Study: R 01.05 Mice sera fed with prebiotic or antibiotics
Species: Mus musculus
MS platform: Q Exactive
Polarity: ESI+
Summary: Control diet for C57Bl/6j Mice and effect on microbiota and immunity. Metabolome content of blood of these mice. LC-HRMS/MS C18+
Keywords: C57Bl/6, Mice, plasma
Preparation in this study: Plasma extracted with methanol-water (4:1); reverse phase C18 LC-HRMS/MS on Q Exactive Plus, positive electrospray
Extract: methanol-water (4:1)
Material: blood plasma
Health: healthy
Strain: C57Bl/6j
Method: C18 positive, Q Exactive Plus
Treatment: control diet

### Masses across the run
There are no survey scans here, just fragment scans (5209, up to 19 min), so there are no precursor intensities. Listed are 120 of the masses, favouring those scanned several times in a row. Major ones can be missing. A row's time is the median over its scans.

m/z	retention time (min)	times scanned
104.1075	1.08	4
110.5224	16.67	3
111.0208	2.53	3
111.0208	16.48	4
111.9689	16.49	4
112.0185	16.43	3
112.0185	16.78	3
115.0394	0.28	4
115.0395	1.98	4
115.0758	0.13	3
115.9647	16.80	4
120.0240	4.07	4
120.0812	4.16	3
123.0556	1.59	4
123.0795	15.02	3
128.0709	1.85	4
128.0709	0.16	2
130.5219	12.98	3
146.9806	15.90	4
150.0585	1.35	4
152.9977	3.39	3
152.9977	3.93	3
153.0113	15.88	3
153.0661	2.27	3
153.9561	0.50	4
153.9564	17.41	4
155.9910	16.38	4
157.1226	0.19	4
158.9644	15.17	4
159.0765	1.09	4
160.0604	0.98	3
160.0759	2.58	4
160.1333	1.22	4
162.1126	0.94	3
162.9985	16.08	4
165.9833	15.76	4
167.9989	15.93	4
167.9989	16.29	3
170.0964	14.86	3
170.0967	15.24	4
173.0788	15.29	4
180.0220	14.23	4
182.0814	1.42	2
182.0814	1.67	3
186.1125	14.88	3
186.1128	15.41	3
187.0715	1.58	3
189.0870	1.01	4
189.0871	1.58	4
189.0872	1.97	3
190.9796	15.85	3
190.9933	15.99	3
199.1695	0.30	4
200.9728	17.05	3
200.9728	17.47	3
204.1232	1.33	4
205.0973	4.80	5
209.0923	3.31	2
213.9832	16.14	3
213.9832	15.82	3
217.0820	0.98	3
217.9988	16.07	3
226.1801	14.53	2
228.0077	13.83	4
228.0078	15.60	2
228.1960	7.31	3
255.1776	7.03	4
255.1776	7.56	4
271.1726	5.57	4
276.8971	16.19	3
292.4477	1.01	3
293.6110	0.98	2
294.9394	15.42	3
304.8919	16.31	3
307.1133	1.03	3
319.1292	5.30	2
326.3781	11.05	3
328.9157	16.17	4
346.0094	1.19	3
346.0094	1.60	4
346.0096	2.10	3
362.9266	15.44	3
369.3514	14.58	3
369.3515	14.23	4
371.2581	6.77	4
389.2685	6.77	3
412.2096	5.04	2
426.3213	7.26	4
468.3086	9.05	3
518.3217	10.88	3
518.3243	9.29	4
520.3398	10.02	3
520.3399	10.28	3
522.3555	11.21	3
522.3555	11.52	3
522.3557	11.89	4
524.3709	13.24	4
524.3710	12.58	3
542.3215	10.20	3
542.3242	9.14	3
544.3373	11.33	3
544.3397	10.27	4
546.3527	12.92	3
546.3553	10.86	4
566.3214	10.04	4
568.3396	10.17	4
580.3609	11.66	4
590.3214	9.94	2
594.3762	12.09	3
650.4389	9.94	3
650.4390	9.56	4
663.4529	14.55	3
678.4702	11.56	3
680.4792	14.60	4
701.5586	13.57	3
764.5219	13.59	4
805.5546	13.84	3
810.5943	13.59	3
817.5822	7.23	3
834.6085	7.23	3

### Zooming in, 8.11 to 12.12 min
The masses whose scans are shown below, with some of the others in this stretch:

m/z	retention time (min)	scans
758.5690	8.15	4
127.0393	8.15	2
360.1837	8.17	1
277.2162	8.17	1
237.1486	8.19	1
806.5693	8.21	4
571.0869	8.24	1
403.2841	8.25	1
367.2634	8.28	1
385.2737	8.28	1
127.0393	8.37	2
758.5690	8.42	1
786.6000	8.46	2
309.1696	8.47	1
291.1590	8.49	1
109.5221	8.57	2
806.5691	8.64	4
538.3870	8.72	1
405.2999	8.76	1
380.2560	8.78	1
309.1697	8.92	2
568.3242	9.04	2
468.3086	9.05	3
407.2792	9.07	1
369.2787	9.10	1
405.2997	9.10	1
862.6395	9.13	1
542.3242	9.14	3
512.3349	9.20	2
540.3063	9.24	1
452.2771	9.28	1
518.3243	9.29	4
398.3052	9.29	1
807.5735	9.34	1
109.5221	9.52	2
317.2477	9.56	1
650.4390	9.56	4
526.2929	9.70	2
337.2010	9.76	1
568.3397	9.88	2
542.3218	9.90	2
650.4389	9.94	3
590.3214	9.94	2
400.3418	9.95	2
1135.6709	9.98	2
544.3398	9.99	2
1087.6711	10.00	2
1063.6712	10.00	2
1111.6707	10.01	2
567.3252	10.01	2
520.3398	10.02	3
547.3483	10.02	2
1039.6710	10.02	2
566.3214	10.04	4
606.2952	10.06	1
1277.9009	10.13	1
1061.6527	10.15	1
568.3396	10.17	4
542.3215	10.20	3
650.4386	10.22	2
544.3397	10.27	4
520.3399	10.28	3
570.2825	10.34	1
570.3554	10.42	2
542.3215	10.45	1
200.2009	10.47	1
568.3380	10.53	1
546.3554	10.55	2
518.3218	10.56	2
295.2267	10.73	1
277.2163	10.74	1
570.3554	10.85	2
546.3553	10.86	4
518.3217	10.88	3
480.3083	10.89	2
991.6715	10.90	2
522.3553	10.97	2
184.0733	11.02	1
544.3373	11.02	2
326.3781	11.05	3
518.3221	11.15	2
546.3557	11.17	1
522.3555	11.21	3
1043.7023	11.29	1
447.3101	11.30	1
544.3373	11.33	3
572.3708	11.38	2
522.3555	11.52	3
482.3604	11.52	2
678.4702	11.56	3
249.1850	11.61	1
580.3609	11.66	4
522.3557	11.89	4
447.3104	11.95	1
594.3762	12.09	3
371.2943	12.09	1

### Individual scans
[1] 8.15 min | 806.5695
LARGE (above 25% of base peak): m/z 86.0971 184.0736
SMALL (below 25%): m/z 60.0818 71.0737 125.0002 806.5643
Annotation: Lipid: PC 38:6 (C46H80NO8P, [M+H]+).
Fragment ions: 60.0818: C3H10N+ | 86.0971: C5H12N+ | 125.0002: C2H6O4P+ | 184.0736: C5H15NO4P+ | 806.5643: C46H81NO8P+ precursor

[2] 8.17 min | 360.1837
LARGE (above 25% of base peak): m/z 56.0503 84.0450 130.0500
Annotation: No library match. Formula candidates: C17H30NO5S+ 0.63. Top candidate: [M+H]+ of C17H29NO5S. Under C17H30NO5S+: fragments: 130.0500 C5H8NO3+, 84.0450 C4H6NO+, 56.0503 C3H6N+.

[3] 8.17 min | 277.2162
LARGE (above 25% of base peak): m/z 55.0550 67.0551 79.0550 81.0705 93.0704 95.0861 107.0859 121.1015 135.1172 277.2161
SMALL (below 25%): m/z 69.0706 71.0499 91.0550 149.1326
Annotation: Ion formula C18H29O2+; adduct and structure open.
Fragment ions: 55.0550: C4H7+ | 67.0551: C5H7+ | 69.0706: C5H9+ | 71.0499: C4H7O+ | 79.0550: C6H7+ | 81.0705: C6H9+ | 91.0550: C7H7+ | 93.0704: C7H9+ | 95.0861: C7H11+ | 107.0859: C8H11+ | 121.1015: C9H13+ | 135.1172: C10H15+ | 149.1326: C11H17+ | 277.2161: C18H29O2+ precursor

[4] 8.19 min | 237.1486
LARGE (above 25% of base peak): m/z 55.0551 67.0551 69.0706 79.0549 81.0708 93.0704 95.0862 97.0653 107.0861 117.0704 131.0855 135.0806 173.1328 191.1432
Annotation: Level 3: related to the [M+H-H2O]+ ion of 2-(6-hydroxy-6-methyloctyl)-2H-furan-5-one, CCC(C)(O)CCCCCC1C=CC(=O)O1, with +CO (+27.9949 Da). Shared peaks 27, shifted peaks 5. Ion formula C14H21O3+. The formula is firmer than the structure.
Fragment ions: 55.0551: C4H7+ | 67.0551: C5H7+ | 69.0706: C5H9+ | 79.0549: C6H7+ | 81.0708: C6H9+ | 93.0704: C7H9+ | 95.0862: C7H11+ | 97.0653: C6H9O+ | 107.0861: C8H11+ | 117.0704: C9H9+ | 131.0855: C10H11+ | 135.0806: C9H11O+ | 173.1328: C13H17+ (CH2O2 + H2O lost) | 191.1432: C13H19O+ (CH2O2 lost)

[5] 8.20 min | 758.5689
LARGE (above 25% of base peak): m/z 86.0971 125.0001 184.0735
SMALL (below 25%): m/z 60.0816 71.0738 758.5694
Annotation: [M+H]+ of PC 34:2, C42H80NO8P (rule-based lipid annotation).
Fragment ions: 60.0816: C3H10N+ | 86.0971: C5H12N+ | 125.0001: C2H6O4P+ | 184.0735: C5H15NO4P+ | 758.5694: C42H81NO8P+ precursor

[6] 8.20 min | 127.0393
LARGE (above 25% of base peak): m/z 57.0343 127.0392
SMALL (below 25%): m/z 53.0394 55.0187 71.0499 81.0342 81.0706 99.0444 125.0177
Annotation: Ion formula C6H7O3+; adduct and structure open.
Fragment ions: 53.0394: C4H5+ (C2H2O3 lost) | 55.0187: C3H3O+ (C3H4O2 lost) | 57.0343: C3H5O+ (C3H2O2 lost) | 71.0499: C4H7O+ (C2O2 lost) | 81.0342: C5H5O+ (CH2O2 lost) | 99.0444: C5H7O2+ (CO lost) | 127.0392: C6H7O3+ precursor

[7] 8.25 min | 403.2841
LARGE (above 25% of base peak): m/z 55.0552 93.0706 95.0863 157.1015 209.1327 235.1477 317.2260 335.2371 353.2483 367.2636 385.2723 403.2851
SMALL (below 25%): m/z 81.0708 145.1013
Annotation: Ion formula C25H39O4+; adduct and structure open.
Fragment ions: 55.0552: C4H7+ | 81.0708: C6H9+ | 93.0706: C7H9+ | 95.0863: C7H11+ | 145.1013: C11H13+ | 157.1015: C12H13+ | 209.1327: C16H17+ | 353.2483: C24H33O2+ | 367.2636: C25H35O2+ (2 H2O lost) | 403.2851: C25H39O4+ precursor
Structure candidates, most likely first: COC(=O)CCC(C)C1CCC2C3C(=O)CC4CC(O)CCC4(C)C3CC(O)C12C as [M+H-H2O]+ (0.38) | COC(=O)CCC(C)C1CC(O)C2C3C(O)CC4CC(O)CCC4(C)C3CC(O)C12C as [M+H-2H2O]+ (0.10) | not listed (0.52)

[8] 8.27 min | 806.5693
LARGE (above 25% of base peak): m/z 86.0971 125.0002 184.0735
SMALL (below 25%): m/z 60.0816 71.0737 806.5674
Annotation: phosphatidylcholine; PC 38:6; C46H80NO8P; [M+H]+.
Fragment ions: 60.0816: C3H10N+ | 86.0971: C5H12N+ | 125.0002: C2H6O4P+ | 184.0735: C5H15NO4P+ | 806.5674: C46H81NO8P+ precursor

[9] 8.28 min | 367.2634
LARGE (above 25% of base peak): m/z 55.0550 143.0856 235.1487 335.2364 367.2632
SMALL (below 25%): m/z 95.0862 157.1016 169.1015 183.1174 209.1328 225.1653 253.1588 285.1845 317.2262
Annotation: Likely formula C25H38O4 ([M+H-2H2O]+, ion C25H35O2+). Likely class: Steroids and steroid derivatives.
Fragment ions: 55.0550: C4H7+ | 95.0862: C7H11+ | 143.0856: C11H11+ | 157.1016: C12H13+ | 169.1015: C13H13+ | 183.1174: C14H15+ | 209.1328: C16H17+ | 225.1653: C17H21+ | 235.1487: C18H19+ | 253.1588: C18H21O+ | 367.2632: C25H35O2+ precursor

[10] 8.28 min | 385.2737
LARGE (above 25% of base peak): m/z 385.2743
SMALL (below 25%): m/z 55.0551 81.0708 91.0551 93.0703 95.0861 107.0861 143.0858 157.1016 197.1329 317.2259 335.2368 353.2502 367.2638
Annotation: Comes out with scan 9, and together they fit one molecule, C25H38O4, as [M+H-2H2O]+ there and [M+H-H2O]+ here. That would make the ion C25H37O3+.
Fragment ions: 55.0551: C4H7+ | 81.0708: C6H9+ | 91.0551: C7H7+ | 93.0703: C7H9+ | 95.0861: C7H11+ | 107.0861: C8H11+ | 143.0858: C11H11+ | 157.1016: C12H13+ | 197.1329: C15H17+ | 353.2502: C24H33O2+ (CH4O lost) | 367.2638: C25H35O2+ (H2O lost) | 385.2743: C25H37O3+ precursor
Structure candidates for C25H40O5 [M+H-2H2O]+, most likely first: COC(=O)CCC(C)C1CCC2C3C(=O)CC4CC(O)CCC4(C)C3CC(O)C12C (0.21) | not listed (0.79)

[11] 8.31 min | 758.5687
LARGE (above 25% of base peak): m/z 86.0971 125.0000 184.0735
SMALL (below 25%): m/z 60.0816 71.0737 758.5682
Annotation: [M+H]+ of PC 34:2, C42H80NO8P (rule-based lipid annotation).
Fragment ions: 60.0816: C3H10N+ | 86.0971: C5H12N+ | 125.0000: C2H6O4P+ | 184.0735: C5H15NO4P+ | 758.5682: C42H81NO8P+ precursor

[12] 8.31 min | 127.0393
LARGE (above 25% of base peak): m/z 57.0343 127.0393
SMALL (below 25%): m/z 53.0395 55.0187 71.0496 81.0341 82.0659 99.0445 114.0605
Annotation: Ion formula C6H7O3+; adduct and structure open.
Fragment ions: 53.0395: C4H5+ (C2H2O3 lost) | 55.0187: C3H3O+ (C3H4O2 lost) | 57.0343: C3H5O+ (C3H2O2 lost) | 71.0496: C4H7O+ (C2O2 lost) | 81.0341: C5H5O+ (CH2O2 lost) | 99.0445: C5H7O2+ (CO lost) | 127.0393: C6H7O3+ precursor

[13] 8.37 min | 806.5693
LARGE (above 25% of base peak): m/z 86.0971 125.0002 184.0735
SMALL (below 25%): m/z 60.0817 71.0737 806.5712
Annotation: phosphatidylcholine; PC 38:6; C46H80NO8P; [M+H]+. Sum composition; the individual chains are not resolved.
Fragment ions: 60.0817: C3H10N+ | 86.0971: C5H12N+ | 125.0002: C2H6O4P+ | 184.0735: C5H15NO4P+ | 806.5712: C46H81NO8P+ precursor

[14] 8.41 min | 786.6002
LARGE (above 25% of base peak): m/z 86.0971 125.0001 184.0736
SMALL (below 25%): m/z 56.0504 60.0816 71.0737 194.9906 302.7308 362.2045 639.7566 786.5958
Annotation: phosphatidylcholine; PC 36:2; C44H84NO8P; [M+H]+. Sum composition; the individual chains are not resolved.
Fragment ions: 56.0504: C3H6N+ | 60.0816: C3H10N+ | 86.0971: C5H12N+ | 125.0001: C2H6O4P+ | 184.0736: C5H15NO4P+ | 786.5958: C44H85NO8P+ precursor

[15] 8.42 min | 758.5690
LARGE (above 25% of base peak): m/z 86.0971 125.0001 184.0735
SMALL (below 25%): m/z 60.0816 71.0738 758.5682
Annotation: Fragments are those of a phosphatidylcholine. Mass fits PC 34:2, C42H80NO8P, as [M+H]+.
Fragment ions: 60.0816: C3H10N+ | 86.0971: C5H12N+ | 125.0001: C2H6O4P+ | 184.0735: C5H15NO4P+ | 758.5682: C42H81NO8P+ precursor

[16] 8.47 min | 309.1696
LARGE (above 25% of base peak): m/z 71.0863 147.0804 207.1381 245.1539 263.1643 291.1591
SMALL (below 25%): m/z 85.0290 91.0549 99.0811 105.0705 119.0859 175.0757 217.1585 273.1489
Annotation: Ion formula C17H25O5+; adduct and structure open.
Fragment ions: 71.0863: C5H11+ | 85.0290: C4H5O2+ | 91.0549: C7H7+ | 99.0811: C6H11O+ | 105.0705: C8H9+ | 119.0859: C9H11+ | 147.0804: C10H11O+ | 175.0757: C11H11O2+ | 207.1381: C13H19O2+ | 245.1539: C16H21O2+ (CH2O2 + H2O lost) | 263.1643: C16H23O3+ (CH2O2 lost) | 273.1489: C17H21O3+ (2 H2O lost)

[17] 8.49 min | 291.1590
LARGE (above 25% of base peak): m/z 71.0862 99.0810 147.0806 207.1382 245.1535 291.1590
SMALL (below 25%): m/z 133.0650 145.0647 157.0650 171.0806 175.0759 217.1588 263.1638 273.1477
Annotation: Ion formula C17H23O4+; adduct and structure open.
Fragment ions: 71.0862: C5H11+ | 99.0810: C6H11O+ | 133.0650: C9H9O+ | 145.0647: C10H9O+ | 147.0806: C10H11O+ | 157.0650: C11H9O+ | 171.0806: C12H11O+ | 175.0759: C11H11O2+ | 207.1382: C13H19O2+ (C4H4O2 lost) | 217.1588: C15H21O+ (C2H2O3 lost) | 291.1590: C17H23O4+ precursor

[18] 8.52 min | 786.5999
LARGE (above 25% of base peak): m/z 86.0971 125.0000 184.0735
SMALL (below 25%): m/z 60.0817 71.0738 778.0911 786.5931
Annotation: PC 36:2, C44H84NO8P, [M+H]+; phosphatidylcholine by its class-specific fragments.
Fragment ions: 60.0817: C3H10N+ | 86.0971: C5H12N+ | 125.0000: C2H6O4P+ | 184.0735: C5H15NO4P+

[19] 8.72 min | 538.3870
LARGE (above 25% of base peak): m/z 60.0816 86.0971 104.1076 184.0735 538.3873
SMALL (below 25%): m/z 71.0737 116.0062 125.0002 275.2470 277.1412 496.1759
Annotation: Lipid: LPC 19:0 (C27H56NO7P, [M+H]+).
Fragment ions: 60.0816: C3H10N+ | 86.0971: C5H12N+ | 104.1076: C5H14NO+ | 125.0002: C2H6O4P+ | 184.0735: C5H15NO4P+ | 538.3873: C27H57NO7P+ precursor

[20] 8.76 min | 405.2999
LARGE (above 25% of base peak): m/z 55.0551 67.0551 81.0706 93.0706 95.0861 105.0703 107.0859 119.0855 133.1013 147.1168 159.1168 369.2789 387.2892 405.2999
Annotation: Ion formula C25H41O4+; adduct and structure open. Likely class: Steroids and steroid derivatives.
Fragment ions: 55.0551: C4H7+ | 67.0551: C5H7+ | 81.0706: C6H9+ | 93.0706: C7H9+ | 95.0861: C7H11+ | 105.0703: C8H9+ | 107.0859: C8H11+ | 119.0855: C9H11+ | 133.1013: C10H13+ | 147.1168: C11H15+ | 159.1168: C12H15+ | 405.2999: C25H41O4+ precursor

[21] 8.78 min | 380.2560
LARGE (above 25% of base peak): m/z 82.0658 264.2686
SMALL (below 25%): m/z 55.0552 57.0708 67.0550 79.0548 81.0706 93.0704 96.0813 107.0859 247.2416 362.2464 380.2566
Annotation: [M+H]+ of SPBP 18:1;O2, C18H38NO5P; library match, given at the level the spectrum supports. Only the carbons, unsaturation and extra oxygens of the chain are known. Class: sphingoid base phosphate.
Fragment ions: 67.0550: C5H7+ | 79.0548: C6H7+ | 81.0706: C6H9+ | 82.0658: C5H8N+ | 93.0704: C7H9+ | 96.0813: C6H10N+ | 107.0859: C8H11+ | 380.2566: C18H39NO5P+ precursor

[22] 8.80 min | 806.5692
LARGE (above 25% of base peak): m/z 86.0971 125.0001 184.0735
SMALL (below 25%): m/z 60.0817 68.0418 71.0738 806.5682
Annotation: Fragments are those of a phosphatidylcholine. Mass fits PC 38:6, C46H80NO8P, as [M+H]+.
Fragment ions: 60.0817: C3H10N+ | 86.0971: C5H12N+ | 125.0001: C2H6O4P+ | 184.0735: C5H15NO4P+ | 806.5682: C46H81NO8P+ precursor

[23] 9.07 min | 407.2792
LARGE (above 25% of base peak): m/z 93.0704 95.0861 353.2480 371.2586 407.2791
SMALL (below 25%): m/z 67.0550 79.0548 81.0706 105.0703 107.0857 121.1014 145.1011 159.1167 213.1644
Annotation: Ion formula C24H39O5+; adduct and structure open. Likely class: Steroids and steroid derivatives.
Fragment ions: 67.0550: C5H7+ | 79.0548: C6H7+ | 81.0706: C6H9+ | 93.0704: C7H9+ | 95.0861: C7H11+ | 105.0703: C8H9+ | 107.0857: C8H11+ | 121.1014: C9H13+ | 145.1011: C11H13+ | 159.1167: C12H15+ | 213.1644: C16H21+ | 353.2480: C24H33O2+ (3 H2O lost) | 371.2586: C24H35O3+ (2 H2O lost) | 407.2791: C24H39O5+ precursor

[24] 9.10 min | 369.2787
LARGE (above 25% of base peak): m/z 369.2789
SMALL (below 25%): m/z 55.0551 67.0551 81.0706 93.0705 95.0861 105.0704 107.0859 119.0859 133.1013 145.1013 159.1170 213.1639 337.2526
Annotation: Ion formula C25H37O2+; adduct and structure open.
Fragment ions: 55.0551: C4H7+ | 67.0551: C5H7+ | 81.0706: C6H9+ | 93.0705: C7H9+ | 95.0861: C7H11+ | 105.0704: C8H9+ | 107.0859: C8H11+ | 119.0859: C9H11+ | 133.1013: C10H13+ | 145.1013: C11H13+ | 159.1170: C12H15+ | 213.1639: C16H21+ | 369.2789: C25H37O2+ precursor

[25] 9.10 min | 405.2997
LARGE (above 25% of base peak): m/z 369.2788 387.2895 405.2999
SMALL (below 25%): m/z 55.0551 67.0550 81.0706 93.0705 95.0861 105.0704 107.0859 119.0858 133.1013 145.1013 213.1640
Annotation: Ion formula C25H41O4+; adduct and structure open. Likely class: Steroids and steroid derivatives.
Fragment ions: 55.0551: C4H7+ | 67.0550: C5H7+ | 81.0706: C6H9+ | 93.0705: C7H9+ | 95.0861: C7H11+ | 105.0704: C8H9+ | 107.0859: C8H11+ | 119.0858: C9H11+ | 133.1013: C10H13+ | 145.1013: C11H13+ | 213.1640: C16H21+ | 405.2999: C25H41O4+ precursor

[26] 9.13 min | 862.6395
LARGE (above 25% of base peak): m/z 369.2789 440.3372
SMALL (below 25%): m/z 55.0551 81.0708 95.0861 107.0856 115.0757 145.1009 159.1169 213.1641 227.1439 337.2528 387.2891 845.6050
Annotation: Ion formula C50H88NO10+; adduct and structure open. Another ion of the same compound would help confirm this.

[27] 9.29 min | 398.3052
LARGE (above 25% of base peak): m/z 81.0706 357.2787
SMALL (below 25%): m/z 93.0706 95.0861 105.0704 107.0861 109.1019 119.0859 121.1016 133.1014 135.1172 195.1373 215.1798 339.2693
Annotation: Best ion formula, uncertain: C26H40NO2+.
Fragment ions: 81.0706: C6H9+ | 93.0706: C7H9+ | 95.0861: C7H11+ | 105.0704: C8H9+ | 107.0861: C8H11+ | 109.1019: C8H13+ | 119.0859: C9H11+ | 121.1016: C9H13+ | 133.1014: C10H13+ | 135.1172: C10H15+ | 215.1798: C16H23+ | 339.2693: C24H35O+ (C2H5NO lost)
Structure candidates for C26H43NO4 [M+H-2H2O]+, most likely first: CC(=O)NC1CC2CC(O)CCC2(C)C2CCC3(C)C(C(C)CCC(=O)O)CCC3C12 (0.10) | CC(=O)NC1CCC2(C)C(C1)CC(O)C1C2CCC2(C)C(C(C)CCC(=O)O)CCC12 (in silico) (0.07) | not listed (0.83)

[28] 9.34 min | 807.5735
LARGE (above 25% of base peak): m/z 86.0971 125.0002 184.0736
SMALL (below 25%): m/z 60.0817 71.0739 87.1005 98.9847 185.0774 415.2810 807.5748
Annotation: Probably PC 38:6, C46H80NO8P, as [M+H]+. The selected precursor is its M+1 isotope peak.

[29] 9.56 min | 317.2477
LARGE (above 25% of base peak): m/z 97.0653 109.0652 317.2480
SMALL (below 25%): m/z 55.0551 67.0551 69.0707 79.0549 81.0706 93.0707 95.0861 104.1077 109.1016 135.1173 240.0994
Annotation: Likely formula C21H32O2 ([M+H]+, ion C21H33O2+). Likely class: Steroids and steroid derivatives.
Fragment ions: 55.0551: C4H7+ | 67.0551: C5H7+ | 69.0707: C5H9+ | 79.0549: C6H7+ | 81.0706: C6H9+ | 93.0707: C7H9+ | 95.0861: C7H11+ | 97.0653: C6H9O+ | 109.0652: C7H9O+ | 109.1016: C8H13+ | 135.1173: C10H15+ | 317.2480: C21H33O2+ precursor
Structure candidates for C21H32O2 [M+H]+, most likely first: Calusterone, CC1CC2=CC(=O)CCC2(C)C2CCC3(C)C(CCC3(C)O)C12 (0.26) | 20-hydroxypregn-4-en-3-one, CC(O)C1CCC2C3CCC4=CC(=O)CCC4(C)C3CCC12C (0.25) | Ethyltestosterone, CCC1(O)CCC2C3CCC4=CC(=O)CCC4(C)C3CCC21C (0.08) | CC12CCC(=O)C=C1CCC1C2CCC2(C)C(CCO)CCC12 (0.07) | CC1CC2=CC(=O)CCC2(C)C2CCC3(C)C(O)CCC3C12C (0.05) | not listed (0.29)

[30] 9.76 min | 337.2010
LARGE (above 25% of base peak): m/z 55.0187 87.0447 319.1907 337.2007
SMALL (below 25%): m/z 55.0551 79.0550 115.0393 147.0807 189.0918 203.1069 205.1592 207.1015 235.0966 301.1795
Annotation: Ion formula C19H29O5+; adduct and structure open.
Fragment ions: 55.0187: C3H3O+ | 55.0551: C4H7+ | 79.0550: C6H7+ | 87.0447: C4H7O2+ | 115.0393: C5H7O3+ | 147.0807: C10H11O+ | 189.0918: C12H13O2+ | 203.1069: C13H15O2+ | 205.1592: C14H21O+ | 207.1015: C12H15O3+ | 235.0966: C13H15O4+ | 319.1907: C19H27O4+ (H2O lost) | 337.2007: C19H29O5+ precursor

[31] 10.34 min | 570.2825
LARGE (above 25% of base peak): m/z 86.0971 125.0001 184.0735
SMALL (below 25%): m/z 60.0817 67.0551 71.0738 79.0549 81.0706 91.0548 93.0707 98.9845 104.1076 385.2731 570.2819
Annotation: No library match. Formula candidates: C28H45NO9P+ 0.56. Top candidate: [M+H]+ of C28H44NO9P. Under C28H45NO9P+: peaks explained: 184.0735 C5H15NO4P+, 125.0001 C2H6O4P+, 104.1076 C5H14NO+, 98.9845 H4O4P+, 93.0707 C7H9+, 91.0548 C7H7+, 86.0971 C5H12N+, 81.0706 C6H9+, 79.0549 C6H7+, 67.0551 C5H7+, 60.0817 C3H10N+.

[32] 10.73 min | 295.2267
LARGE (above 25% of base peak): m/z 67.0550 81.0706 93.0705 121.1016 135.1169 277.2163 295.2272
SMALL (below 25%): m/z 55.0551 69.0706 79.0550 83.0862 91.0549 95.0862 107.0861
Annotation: Ion formula C18H31O3+; adduct and structure open.
Fragment ions: 55.0551: C4H7+ | 67.0550: C5H7+ | 69.0706: C5H9+ | 79.0550: C6H7+ | 81.0706: C6H9+ | 83.0862: C6H11+ | 91.0549: C7H7+ | 93.0705: C7H9+ | 95.0862: C7H11+ | 107.0861: C8H11+ | 121.1016: C9H13+ | 135.1169: C10H15+ | 295.2272: C18H31O3+ precursor

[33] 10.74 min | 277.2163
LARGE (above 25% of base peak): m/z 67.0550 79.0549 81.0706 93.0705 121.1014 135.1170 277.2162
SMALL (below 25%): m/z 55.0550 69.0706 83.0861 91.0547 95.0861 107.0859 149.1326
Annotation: Ion formula C18H29O2+; adduct and structure open.
Fragment ions: 55.0550: C4H7+ | 67.0550: C5H7+ | 69.0706: C5H9+ | 79.0549: C6H7+ | 81.0706: C6H9+ | 83.0861: C6H11+ | 91.0547: C7H7+ | 93.0705: C7H9+ | 95.0861: C7H11+ | 107.0859: C8H11+ | 121.1014: C9H13+ | 135.1170: C10H15+ | 149.1326: C11H17+ | 277.2162: C18H29O2+ precursor

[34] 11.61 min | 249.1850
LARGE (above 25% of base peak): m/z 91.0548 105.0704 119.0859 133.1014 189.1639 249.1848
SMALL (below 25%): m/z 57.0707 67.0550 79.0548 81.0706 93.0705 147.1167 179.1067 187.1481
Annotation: Ion formula C16H25O2+; adduct and structure open.
Fragment ions: 57.0707: C4H9+ | 67.0550: C5H7+ | 79.0548: C6H7+ | 81.0706: C6H9+ | 91.0548: C7H7+ | 93.0705: C7H9+ | 105.0704: C8H9+ | 119.0859: C9H11+ | 133.1014: C10H13+ | 147.1167: C11H15+ | 179.1067: C11H15O2+ (C5H10 lost) | 187.1481: C14H19+ (C2H6O2 lost) | 189.1639: C14H21+ (C2H4O2 lost) | 249.1848: C16H25O2+ precursor

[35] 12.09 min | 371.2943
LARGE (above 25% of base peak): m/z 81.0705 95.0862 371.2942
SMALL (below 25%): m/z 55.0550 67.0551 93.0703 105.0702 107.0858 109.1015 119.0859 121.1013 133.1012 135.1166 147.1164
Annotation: Likely Methyl Deoxycholate, COC(=O)CCC(C)C1CCC2C3CCC4CC(O)CCC4(C)C3CC(O)C12C or a close isomer (C25H42O4, [M+H-2H2O]+). Likely class: Steroids and steroid derivatives.
Fragment ions: 55.0550: C4H7+ | 67.0551: C5H7+ | 81.0705: C6H9+ | 93.0703: C7H9+ | 95.0862: C7H11+ | 105.0702: C8H9+ | 107.0858: C8H11+ | 109.1015: C8H13+ | 119.0859: C9H11+ | 121.1013: C9H13+ | 133.1012: C10H13+ | 135.1166: C10H15+ | 371.2942: C25H39O2+ precursor
Structure candidates, most likely first: Methyl Deoxycholate, COC(=O)CCC(C)C1CCC2C3CCC4CC(O)CCC4(C)C3CC(O)C12C as [M+H-2H2O]+ (0.47) | COC(=O)CCC(C)C1CCC2C3C(O)CC4CC(O)CCC4(C)C3CCC12C as [M+H-2H2O]+ (0.06) | COC(=O)CCC(C)C1CCC2C3CCC4C=CCCC4(C)C3CC(O)C12C as [M+H-H2O]+ (0.05) | COC(=O)CCC(C)C1CCC2C3CCC4CC(O)CCC4(C)C3C(O)CC12C as [M+H-2H2O]+ (0.05) | CC(CCC(=O)O)C1(C)CCC2C3C(O)CC4CC(O)CCC4(C)C3CCC21C as [M+H-2H2O]+ (0.03) | not listed (0.34)

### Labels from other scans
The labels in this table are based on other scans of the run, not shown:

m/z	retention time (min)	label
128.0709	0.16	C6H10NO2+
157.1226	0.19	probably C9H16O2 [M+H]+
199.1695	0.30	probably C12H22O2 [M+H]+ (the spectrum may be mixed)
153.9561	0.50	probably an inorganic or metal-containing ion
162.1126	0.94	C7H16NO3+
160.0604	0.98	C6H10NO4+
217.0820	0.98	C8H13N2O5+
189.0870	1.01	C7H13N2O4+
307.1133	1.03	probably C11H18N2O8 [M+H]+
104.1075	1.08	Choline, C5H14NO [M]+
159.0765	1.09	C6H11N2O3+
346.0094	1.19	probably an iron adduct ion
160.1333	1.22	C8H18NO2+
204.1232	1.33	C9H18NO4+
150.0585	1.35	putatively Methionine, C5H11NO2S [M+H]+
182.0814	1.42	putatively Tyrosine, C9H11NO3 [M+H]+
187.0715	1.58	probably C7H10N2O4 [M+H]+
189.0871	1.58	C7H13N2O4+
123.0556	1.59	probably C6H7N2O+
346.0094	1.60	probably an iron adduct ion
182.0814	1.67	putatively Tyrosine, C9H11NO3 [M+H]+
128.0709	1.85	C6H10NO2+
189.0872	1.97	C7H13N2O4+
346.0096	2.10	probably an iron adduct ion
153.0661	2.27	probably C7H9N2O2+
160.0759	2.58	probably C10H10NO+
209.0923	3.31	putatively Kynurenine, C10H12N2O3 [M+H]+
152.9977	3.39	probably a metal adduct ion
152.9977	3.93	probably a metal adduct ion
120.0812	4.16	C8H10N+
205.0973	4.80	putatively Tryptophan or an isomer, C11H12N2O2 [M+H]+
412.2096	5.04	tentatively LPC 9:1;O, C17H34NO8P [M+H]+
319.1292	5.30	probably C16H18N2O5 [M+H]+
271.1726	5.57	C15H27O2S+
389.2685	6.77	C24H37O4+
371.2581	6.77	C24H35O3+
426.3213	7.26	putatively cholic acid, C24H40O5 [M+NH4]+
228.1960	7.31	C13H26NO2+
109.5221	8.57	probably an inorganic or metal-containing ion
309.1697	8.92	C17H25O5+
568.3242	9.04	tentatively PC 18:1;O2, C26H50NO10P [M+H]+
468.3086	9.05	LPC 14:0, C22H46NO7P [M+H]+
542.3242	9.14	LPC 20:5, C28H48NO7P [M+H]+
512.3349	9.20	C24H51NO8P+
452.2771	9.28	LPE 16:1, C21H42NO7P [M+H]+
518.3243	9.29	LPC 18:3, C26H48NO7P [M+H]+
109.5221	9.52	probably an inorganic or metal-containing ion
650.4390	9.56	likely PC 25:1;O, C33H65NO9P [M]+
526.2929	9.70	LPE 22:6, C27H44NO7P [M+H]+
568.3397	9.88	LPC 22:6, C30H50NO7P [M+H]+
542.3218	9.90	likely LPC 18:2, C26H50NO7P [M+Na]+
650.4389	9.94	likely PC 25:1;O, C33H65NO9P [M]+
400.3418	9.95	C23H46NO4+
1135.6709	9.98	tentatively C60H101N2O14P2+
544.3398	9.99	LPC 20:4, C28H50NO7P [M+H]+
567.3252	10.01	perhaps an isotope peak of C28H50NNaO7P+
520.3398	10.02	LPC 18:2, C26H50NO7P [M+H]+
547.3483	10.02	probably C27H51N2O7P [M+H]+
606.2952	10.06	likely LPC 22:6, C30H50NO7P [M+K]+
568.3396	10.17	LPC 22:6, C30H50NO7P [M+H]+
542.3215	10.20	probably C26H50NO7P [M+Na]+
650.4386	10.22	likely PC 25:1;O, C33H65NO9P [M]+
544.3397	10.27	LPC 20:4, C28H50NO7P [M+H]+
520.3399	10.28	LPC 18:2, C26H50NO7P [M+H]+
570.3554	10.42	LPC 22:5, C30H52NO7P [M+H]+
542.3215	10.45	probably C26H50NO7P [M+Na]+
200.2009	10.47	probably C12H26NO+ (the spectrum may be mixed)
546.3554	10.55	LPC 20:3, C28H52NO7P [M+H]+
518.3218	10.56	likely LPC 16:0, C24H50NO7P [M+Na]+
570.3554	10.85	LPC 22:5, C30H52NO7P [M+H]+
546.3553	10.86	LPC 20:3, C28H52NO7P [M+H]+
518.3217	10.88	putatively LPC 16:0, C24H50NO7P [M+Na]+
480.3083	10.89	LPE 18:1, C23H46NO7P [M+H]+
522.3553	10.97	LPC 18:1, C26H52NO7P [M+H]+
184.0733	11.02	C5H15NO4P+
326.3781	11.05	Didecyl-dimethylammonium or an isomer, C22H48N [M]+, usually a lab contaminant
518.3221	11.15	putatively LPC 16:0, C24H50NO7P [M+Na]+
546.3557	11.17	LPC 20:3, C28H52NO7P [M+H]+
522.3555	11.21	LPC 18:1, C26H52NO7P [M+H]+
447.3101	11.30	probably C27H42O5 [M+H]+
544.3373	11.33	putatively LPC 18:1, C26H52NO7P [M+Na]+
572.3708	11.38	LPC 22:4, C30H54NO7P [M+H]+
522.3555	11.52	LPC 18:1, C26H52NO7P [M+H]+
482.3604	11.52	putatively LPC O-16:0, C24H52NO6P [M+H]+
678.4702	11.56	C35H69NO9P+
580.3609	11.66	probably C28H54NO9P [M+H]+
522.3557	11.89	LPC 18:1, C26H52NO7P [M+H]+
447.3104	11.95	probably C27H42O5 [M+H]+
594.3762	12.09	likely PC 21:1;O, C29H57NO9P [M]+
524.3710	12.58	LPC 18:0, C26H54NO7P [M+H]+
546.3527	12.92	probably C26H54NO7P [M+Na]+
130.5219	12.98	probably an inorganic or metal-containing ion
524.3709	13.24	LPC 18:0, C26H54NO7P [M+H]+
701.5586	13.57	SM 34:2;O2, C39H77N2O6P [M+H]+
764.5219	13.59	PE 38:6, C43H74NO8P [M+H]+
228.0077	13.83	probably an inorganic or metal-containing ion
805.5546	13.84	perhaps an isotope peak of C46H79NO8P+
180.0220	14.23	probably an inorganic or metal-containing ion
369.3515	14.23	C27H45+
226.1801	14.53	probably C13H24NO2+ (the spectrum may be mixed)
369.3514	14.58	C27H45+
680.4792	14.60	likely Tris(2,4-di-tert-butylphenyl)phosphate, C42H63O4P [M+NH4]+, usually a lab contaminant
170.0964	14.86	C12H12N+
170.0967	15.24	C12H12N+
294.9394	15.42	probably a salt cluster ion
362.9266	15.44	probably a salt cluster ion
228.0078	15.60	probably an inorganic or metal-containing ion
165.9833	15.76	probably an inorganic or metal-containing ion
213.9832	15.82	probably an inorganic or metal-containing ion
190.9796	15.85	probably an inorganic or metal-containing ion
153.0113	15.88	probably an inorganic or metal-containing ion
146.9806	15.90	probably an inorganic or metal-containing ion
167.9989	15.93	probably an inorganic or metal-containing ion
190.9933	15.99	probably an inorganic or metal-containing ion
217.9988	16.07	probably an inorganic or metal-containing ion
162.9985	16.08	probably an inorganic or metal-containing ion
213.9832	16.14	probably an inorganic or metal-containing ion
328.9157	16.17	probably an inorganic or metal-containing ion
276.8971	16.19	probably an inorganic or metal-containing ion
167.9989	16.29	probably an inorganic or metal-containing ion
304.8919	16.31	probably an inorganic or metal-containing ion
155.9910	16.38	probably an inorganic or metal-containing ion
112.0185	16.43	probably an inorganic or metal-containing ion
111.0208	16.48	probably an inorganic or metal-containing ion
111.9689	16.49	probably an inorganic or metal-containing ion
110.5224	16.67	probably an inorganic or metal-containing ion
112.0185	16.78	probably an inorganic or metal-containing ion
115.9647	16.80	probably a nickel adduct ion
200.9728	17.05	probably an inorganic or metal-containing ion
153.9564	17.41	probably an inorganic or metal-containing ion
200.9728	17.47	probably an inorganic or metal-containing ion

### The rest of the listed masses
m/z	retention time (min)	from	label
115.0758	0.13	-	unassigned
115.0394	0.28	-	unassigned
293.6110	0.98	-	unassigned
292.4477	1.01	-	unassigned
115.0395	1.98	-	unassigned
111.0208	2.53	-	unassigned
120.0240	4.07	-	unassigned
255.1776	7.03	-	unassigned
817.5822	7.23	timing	probably [2M+H]+ of the molecule that gives 426.3213 (putatively cholic acid)
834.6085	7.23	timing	probably [2M+NH4]+ of the molecule that gives 426.3213 (putatively cholic acid)
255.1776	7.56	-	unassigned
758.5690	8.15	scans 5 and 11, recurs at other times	PC 34:2, C42H80NO8P [M+H]+ (perhaps background, or a peak's tail)
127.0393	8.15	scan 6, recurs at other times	C6H7O3+ (perhaps background, or a peak's tail)
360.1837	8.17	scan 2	unassigned
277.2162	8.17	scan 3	C18H29O2+
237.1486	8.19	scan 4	C14H21O3+
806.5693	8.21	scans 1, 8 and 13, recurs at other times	PC 38:6, C46H80NO8P [M+H]+ (perhaps background, or a peak's tail)
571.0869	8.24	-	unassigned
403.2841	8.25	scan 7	C25H39O4+
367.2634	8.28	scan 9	probably C25H38O4 [M+H-2H2O]+
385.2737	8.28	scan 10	C25H37O3+
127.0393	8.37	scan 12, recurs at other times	C6H7O3+ (perhaps background, or a peak's tail)
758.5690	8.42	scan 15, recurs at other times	PC 34:2, C42H80NO8P [M+H]+ (perhaps background, or a peak's tail)
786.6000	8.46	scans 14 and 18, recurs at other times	PC 36:2, C44H84NO8P [M+H]+ (perhaps background, or a peak's tail)
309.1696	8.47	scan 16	C17H25O5+
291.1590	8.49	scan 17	C17H23O4+
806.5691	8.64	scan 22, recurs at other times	PC 38:6, C46H80NO8P [M+H]+ (perhaps background, or a peak's tail)
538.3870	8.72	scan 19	LPC 19:0, C27H56NO7P [M+H]+
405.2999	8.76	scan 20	C25H41O4+
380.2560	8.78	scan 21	putatively SPBP 18:1;O2, C18H38NO5P [M+H]+
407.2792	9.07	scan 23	C24H39O5+
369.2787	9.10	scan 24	C25H37O2+
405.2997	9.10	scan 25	C25H41O4+
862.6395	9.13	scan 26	probably C50H88NO10+
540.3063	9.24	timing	probably [M+Na]+ of the molecule that gives 518.3243 (LPC 18:3)
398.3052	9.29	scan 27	tentatively C26H40NO2+
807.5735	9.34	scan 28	perhaps an isotope peak of C46H81NO8P+
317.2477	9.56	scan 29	probably C21H32O2 [M+H]+
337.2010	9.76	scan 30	C19H29O5+
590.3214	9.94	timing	probably [M+Na]+ of the molecule that gives 568.3397 (LPC 22:6)
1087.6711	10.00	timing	probably [2M+H]+ of the molecule that gives 544.3398 (LPC 20:4)
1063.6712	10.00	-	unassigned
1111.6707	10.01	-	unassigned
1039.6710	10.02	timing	probably [2M+H]+ of the molecule that gives 520.3398 (LPC 18:2)
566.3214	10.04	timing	probably [M+Na]+ of the molecule that gives 544.3398 (LPC 20:4)
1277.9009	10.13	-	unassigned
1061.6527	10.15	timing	probably [2M+Na]+ of the molecule that gives 542.3215 (C26H50NO7P)
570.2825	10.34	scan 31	unassigned
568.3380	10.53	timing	probably [M+Na]+ of the molecule that gives 546.3554 (LPC 20:3)
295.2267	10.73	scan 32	C18H31O3+
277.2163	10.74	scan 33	C18H29O2+
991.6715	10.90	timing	probably [2M+H]+ of the molecule that gives 518.3217 (putatively LPC 16:0)
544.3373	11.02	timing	probably [M+Na]+ of the molecule that gives 522.3553 (LPC 18:1)
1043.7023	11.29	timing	probably [2M+H]+ of the molecule that gives 544.3373 (putatively LPC 18:1)
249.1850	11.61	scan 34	C16H25O2+
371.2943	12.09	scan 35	likely Methyl Deoxycholate or an isomer, C25H42O4 [M+H-2H2O]+
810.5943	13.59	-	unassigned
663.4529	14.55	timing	probably [M+H]+ of the molecule that gives 680.4792 (likely Tris(2,4-di-tert-butylphenyl)phosphate), usually a lab contaminant
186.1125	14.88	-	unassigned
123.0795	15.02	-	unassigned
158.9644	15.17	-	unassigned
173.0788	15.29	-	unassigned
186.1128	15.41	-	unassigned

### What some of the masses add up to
- At 7.26 min, 3 masses probably come from one molecule, putatively cholic acid (C24H40O5): 426.3213 [M+NH4]+, 817.5822 [2M+H]+ and 834.6085 [2M+NH4]+.
- At 9.29 min, 2 masses probably come from one molecule, LPC 18:3 (C26H48NO7P): 518.3243 [M+H]+ and 540.3063 [M+Na]+.
- At 9.88 min, 2 masses probably come from one molecule, LPC 22:6 (C30H50NO7P): 568.3397 [M+H]+ and 590.3214 [M+Na]+.
- At 9.99 min, 3 masses probably come from one molecule, LPC 20:4 (C28H50NO7P): 544.3398 [M+H]+, 566.3214 [M+Na]+ and 1087.6711 [2M+H]+.
- At 10.02 min, 2 masses probably come from one molecule, LPC 18:2 (C26H50NO7P): 520.3398 [M+H]+ and 1039.6710 [2M+H]+.
- At 10.20 min, 2 masses probably come from one molecule, C26H50NO7P: 542.3215 [M+Na]+ and 1061.6527 [2M+Na]+.
- At 10.55 min, 2 masses probably come from one molecule, LPC 20:3 (C28H52NO7P): 546.3554 [M+H]+ and 568.3380 [M+Na]+.
- At 10.88 min, 2 masses probably come from one molecule, putatively LPC 16:0 (C24H50NO7P): 518.3217 [M+Na]+ and 991.6715 [2M+H]+.
- At 10.97 min, 2 masses probably come from one molecule, LPC 18:1 (C26H52NO7P): 522.3553 [M+H]+ and 544.3373 [M+Na]+.
- At 11.33 min, 2 masses probably come from one molecule, putatively LPC 18:1 (C26H52NO7P): 544.3373 [M+Na]+ and 1043.7023 [2M+H]+.
- At 14.60 min, 2 masses probably come from one molecule, likely Tris(2,4-di-tert-butylphenyl)phosphate (C42H63O4P), usually a lab contaminant: 680.4792 [M+NH4]+ and 663.4529 [M+H]+.